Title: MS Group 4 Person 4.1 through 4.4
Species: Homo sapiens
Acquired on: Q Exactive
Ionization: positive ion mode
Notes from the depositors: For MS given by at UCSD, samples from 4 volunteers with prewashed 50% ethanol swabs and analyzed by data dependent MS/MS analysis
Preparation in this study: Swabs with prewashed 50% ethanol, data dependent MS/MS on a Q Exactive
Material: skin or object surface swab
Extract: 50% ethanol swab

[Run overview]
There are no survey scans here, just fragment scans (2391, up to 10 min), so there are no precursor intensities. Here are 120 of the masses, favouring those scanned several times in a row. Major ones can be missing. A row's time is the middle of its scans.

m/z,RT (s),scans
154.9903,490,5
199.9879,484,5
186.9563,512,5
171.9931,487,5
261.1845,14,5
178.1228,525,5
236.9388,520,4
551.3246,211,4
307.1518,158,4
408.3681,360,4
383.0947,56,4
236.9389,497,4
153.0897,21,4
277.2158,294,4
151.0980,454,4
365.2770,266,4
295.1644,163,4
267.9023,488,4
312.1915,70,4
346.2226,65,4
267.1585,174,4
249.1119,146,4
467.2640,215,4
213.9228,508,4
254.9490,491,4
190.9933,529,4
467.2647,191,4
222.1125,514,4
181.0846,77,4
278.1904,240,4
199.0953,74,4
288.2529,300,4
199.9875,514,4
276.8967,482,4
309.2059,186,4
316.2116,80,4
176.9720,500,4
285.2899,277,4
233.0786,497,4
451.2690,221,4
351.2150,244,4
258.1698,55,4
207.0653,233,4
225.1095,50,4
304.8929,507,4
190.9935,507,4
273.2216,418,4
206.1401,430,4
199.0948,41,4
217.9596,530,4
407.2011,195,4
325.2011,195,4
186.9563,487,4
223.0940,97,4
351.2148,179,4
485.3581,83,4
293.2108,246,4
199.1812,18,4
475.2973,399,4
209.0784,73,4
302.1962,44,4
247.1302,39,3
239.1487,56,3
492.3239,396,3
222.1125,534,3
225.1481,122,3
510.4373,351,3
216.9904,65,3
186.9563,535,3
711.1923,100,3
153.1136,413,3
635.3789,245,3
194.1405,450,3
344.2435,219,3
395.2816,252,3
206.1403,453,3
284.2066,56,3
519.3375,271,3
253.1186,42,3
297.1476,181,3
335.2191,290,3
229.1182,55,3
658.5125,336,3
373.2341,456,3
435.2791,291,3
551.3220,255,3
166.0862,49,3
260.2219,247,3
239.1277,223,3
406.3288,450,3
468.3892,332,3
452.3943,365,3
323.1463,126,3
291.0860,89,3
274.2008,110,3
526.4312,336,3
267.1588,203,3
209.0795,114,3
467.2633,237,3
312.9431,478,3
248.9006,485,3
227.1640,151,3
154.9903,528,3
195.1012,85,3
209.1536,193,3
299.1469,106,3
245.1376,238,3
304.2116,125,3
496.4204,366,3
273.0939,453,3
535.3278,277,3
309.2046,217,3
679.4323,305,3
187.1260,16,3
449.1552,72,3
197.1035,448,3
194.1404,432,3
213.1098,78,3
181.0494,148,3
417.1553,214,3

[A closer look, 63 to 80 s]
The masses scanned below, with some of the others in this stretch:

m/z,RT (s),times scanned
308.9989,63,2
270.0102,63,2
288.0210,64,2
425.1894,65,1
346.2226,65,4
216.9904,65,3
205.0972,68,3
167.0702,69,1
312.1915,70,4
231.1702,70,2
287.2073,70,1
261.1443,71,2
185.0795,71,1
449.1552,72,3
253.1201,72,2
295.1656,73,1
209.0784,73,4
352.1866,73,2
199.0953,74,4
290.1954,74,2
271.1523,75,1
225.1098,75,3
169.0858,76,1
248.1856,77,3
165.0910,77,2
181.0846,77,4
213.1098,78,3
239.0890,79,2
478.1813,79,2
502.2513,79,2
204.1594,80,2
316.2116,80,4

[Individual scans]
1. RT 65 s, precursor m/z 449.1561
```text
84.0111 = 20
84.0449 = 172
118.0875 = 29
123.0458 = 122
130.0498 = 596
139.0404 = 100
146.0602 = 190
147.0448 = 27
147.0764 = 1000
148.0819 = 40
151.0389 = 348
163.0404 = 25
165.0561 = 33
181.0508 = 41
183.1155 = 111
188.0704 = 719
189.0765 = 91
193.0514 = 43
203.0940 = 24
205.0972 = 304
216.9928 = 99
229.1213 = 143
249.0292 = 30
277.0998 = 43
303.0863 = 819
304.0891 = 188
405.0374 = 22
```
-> Likely formula C21H24N2O9 ([M+H]+, ion C21H25N2O9+). Estimated probability 0.84.
Candidates for C21H24N2O9 [M+H]+, with the chance of each:
- NC(=O)CCC(NCc1c(O)cc(O)c2c1OC(c1ccc(O)c(O)c1)C(O)C2)C(=O)O (in silico), p=0.15
- something else, p=0.85

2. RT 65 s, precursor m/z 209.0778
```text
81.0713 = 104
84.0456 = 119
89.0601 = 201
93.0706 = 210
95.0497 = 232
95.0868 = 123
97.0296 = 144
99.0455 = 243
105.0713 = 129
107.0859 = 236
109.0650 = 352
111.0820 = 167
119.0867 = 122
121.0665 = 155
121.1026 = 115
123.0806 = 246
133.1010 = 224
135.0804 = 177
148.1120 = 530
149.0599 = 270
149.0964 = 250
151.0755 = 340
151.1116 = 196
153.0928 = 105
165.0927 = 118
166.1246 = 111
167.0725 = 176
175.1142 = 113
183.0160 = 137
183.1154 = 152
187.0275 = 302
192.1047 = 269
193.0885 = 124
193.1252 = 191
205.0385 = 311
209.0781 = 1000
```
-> Tentative composition C9H14NaO4+. This scan alone may not settle the call.

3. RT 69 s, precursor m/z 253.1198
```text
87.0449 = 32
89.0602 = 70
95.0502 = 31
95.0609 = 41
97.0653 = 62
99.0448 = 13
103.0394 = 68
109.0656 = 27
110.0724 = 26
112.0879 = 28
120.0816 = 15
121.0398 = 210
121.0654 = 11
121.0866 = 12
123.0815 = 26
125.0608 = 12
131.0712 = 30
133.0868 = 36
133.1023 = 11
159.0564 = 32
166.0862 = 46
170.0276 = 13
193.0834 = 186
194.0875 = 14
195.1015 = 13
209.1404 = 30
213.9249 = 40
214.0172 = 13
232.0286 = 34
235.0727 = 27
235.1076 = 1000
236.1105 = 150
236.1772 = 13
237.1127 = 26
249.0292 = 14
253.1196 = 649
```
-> By mass alone: 103.0394 C4H7O3+, 97.0653 C6H9O+, 89.0602 C4H9O2+. No confident formula. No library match.

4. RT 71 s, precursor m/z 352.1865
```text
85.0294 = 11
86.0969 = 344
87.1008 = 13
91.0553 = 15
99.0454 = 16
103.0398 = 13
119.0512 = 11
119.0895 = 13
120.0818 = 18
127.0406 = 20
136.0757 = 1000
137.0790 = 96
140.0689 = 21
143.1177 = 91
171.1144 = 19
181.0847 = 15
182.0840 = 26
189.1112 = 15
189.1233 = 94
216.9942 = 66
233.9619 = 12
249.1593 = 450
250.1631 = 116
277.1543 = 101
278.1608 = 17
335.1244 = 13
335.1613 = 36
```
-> Neutral losses: C2H5NO2 to 277.1543. [M+H]+ of C17H25N3O5; a weak lead is Tyr-Leu-Gly, CC(C)CC(NC(=O)C(N)Cc1ccc(O)cc1)C(=O)NCC(=O)O or something close to it. Estimated probability 0.52.
Candidates for C17H25N3O5 [M+H]+, with the chance of each:
- Tyr-Leu-Gly, CC(C)CC(NC(=O)C(N)Cc1ccc(O)cc1)C(=O)NCC(=O)O, p=0.40
- Tyr-Ile-Gly, CCC(C)C(NC(=O)C(N)Cc1ccc(O)cc1)C(=O)NCC(=O)O, p=0.11
- something else, p=0.49

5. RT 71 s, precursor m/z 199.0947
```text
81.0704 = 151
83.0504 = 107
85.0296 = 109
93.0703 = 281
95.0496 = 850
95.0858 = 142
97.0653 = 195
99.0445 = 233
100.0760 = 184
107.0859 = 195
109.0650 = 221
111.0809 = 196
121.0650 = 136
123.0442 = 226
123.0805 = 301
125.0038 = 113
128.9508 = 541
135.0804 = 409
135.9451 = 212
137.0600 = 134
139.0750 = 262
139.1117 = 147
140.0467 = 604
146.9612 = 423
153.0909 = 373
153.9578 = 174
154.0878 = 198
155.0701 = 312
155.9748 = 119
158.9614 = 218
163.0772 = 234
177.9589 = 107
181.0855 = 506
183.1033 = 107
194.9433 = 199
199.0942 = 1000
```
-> Neutral losses: H2O to 181.0855, C2H4O2 to 139.0750. By mass alone: 139.1117 C9H15O+, 135.0804 C9H11O+, 123.0805 C8H11O+, 123.0442 C7H7O2+, 109.0650 C7H9O+. No confident formula. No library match.

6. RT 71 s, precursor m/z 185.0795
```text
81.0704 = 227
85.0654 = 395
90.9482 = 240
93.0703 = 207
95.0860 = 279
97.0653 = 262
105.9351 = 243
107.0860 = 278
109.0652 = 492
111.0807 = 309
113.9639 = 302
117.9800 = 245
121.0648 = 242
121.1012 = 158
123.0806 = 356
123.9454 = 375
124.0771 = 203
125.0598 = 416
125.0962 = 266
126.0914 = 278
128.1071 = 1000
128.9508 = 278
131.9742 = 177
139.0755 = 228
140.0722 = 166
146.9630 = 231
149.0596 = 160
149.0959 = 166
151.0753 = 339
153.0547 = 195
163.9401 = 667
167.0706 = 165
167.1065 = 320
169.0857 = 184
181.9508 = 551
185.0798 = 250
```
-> Neutral losses: CH4O to 153.0547, CH2O2 to 139.0755, C2H4O2 to 125.0598, CH2O2 + H2O to 121.0648. Likely formula C9H12O4 ([M+H]+, ion C9H13O4+). Some main peaks are unassigned, so the spectrum may be mixed.

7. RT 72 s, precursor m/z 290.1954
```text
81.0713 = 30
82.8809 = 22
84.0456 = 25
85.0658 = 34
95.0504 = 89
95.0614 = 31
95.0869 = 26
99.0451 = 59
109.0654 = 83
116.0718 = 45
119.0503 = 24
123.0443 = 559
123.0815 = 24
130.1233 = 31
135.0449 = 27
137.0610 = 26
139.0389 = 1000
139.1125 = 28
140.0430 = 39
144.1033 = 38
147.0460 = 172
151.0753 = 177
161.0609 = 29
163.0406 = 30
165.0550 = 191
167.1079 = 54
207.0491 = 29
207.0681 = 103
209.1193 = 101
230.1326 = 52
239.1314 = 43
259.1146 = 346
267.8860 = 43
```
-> No confident formula. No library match.

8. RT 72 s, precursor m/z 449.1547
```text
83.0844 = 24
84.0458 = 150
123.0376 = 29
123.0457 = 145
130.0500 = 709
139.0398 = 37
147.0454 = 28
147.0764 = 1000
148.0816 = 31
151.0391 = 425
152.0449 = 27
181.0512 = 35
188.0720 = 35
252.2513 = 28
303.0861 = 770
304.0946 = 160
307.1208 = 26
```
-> Likely formula C21H24N2O9 ([M+H]+, ion C21H25N2O9+). Estimated probability 0.88.
Candidates for C21H24N2O9 [M+H]+, with the chance of each:
- NC(=O)CCC(NCc1c(O)cc(O)c2c1OC(c1ccc(O)c(O)c1)C(O)C2)C(=O)O (in silico), p=0.15
- something else, p=0.85

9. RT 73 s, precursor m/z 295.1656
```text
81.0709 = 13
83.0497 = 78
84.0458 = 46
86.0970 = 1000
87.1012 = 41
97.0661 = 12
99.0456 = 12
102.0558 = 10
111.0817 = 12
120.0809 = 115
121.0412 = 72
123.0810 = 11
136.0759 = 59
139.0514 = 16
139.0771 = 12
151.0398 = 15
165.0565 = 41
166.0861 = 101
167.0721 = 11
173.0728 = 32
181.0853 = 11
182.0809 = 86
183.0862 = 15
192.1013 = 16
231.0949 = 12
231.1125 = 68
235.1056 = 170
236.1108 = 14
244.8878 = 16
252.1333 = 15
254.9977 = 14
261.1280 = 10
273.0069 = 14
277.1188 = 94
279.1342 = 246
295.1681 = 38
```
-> [M+H]+ of C15H22N2O4; a weak lead is H-Leu-Tyr-OH, CC(C)CC(N)C(=O)NC(Cc1ccc(O)cc1)C(=O)O or something close to it. Estimated probability 0.53. Likely class: Carboxylic acids and derivatives.

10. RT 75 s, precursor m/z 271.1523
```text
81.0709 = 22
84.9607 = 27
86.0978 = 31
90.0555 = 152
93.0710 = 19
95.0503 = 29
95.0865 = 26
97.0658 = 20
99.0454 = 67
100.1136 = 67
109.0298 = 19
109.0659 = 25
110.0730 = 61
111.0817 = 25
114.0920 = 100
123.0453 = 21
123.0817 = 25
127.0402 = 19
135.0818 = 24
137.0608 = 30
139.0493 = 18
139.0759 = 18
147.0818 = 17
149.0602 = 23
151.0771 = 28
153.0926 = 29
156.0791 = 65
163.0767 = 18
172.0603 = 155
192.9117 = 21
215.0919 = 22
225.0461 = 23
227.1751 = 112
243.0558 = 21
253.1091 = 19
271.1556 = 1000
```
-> By mass alone: 114.0920 C6H12NO+, 90.0555 C3H8NO2+. No confident formula. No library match.

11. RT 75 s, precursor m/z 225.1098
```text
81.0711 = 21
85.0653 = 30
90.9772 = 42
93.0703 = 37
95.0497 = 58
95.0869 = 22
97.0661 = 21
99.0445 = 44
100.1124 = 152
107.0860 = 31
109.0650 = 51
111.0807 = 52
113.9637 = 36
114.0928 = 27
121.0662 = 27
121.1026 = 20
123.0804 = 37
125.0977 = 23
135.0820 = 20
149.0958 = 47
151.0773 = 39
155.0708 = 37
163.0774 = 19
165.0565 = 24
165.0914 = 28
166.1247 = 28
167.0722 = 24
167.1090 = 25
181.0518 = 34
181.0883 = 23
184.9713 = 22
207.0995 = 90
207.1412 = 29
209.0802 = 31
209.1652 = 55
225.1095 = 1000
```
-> Neutral losses: H2O to 207.0995. Tentative composition C10H18NaO4+.

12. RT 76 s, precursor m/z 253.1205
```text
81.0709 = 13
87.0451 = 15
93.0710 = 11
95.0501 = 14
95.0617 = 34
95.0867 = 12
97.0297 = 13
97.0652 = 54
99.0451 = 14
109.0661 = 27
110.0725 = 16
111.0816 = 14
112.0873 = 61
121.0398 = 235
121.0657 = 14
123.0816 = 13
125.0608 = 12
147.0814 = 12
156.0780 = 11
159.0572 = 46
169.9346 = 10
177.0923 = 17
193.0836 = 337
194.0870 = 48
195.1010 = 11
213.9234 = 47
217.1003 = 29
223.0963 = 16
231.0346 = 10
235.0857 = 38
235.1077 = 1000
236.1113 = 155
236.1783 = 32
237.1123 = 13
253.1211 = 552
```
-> By mass alone: 112.0873 C5H10N3+, 97.0652 C6H9O+. No confident formula. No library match.

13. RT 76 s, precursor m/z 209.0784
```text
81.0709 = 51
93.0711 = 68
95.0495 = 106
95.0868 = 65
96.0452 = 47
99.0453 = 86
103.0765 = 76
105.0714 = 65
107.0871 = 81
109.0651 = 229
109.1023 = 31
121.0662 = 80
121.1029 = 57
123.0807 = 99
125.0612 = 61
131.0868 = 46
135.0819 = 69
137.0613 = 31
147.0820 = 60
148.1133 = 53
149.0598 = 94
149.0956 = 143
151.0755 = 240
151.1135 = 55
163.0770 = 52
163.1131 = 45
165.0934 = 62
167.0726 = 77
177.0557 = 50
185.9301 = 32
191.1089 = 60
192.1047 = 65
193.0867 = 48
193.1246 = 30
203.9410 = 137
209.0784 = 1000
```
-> By mass alone: 123.0807 C8H11O+, 109.0651 C7H9O+, 95.0495 C6H7O+. No confident formula. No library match.

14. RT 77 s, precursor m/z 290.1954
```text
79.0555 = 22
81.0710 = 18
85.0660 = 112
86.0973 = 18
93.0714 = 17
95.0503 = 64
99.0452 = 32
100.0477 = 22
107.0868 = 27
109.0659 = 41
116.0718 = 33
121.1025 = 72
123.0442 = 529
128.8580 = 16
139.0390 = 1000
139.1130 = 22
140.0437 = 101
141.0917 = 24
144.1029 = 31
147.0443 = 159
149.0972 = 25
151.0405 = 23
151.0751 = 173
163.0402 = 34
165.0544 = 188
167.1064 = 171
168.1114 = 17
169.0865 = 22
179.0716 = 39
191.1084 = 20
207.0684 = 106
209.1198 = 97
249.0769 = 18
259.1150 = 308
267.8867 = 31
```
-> No confident formula. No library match.

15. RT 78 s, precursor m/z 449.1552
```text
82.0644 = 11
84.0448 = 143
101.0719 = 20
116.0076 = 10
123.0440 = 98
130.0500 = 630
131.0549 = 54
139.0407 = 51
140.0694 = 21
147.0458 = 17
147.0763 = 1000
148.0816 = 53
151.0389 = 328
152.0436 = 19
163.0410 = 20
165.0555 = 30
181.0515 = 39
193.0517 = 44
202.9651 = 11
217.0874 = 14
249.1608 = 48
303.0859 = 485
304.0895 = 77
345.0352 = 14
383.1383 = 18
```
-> Likely formula C21H24N2O9 ([M+H]+, ion C21H25N2O9+). Estimated probability 0.88.
Candidates for C21H24N2O9 [M+H]+, with the chance of each:
- NC(=O)CCC(NCc1c(O)cc(O)c2c1OC(c1ccc(O)c(O)c1)C(O)C2)C(=O)O (in silico), p=0.15
- something else, p=0.85

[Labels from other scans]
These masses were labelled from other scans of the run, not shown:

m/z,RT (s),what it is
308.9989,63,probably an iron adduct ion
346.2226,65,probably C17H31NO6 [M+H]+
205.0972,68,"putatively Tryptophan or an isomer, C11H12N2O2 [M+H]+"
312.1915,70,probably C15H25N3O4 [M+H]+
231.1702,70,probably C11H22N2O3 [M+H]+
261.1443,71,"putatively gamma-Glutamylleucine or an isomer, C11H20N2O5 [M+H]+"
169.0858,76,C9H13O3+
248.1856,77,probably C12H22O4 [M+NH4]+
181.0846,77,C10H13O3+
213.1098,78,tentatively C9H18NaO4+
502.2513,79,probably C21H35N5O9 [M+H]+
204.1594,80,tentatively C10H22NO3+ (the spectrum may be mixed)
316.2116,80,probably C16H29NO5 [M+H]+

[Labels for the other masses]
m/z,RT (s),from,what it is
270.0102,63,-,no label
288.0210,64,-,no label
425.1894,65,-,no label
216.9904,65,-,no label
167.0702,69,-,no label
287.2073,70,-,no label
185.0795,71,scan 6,probably C9H12O4 [M+H]+ (the spectrum may be mixed)
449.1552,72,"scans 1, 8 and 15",probably C21H24N2O9 [M+H]+
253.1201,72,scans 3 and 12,no label
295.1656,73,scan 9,"tentatively H-Leu-Tyr-OH or an isomer, C15H22N2O4 [M+H]+"
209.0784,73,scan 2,tentatively C9H14NaO4+
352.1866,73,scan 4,"tentatively Tyr-Leu-Gly or an isomer, C17H25N3O5 [M+H]+"
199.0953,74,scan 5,no label
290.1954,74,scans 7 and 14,no label
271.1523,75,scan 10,no label
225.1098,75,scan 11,tentatively C10H18NaO4+
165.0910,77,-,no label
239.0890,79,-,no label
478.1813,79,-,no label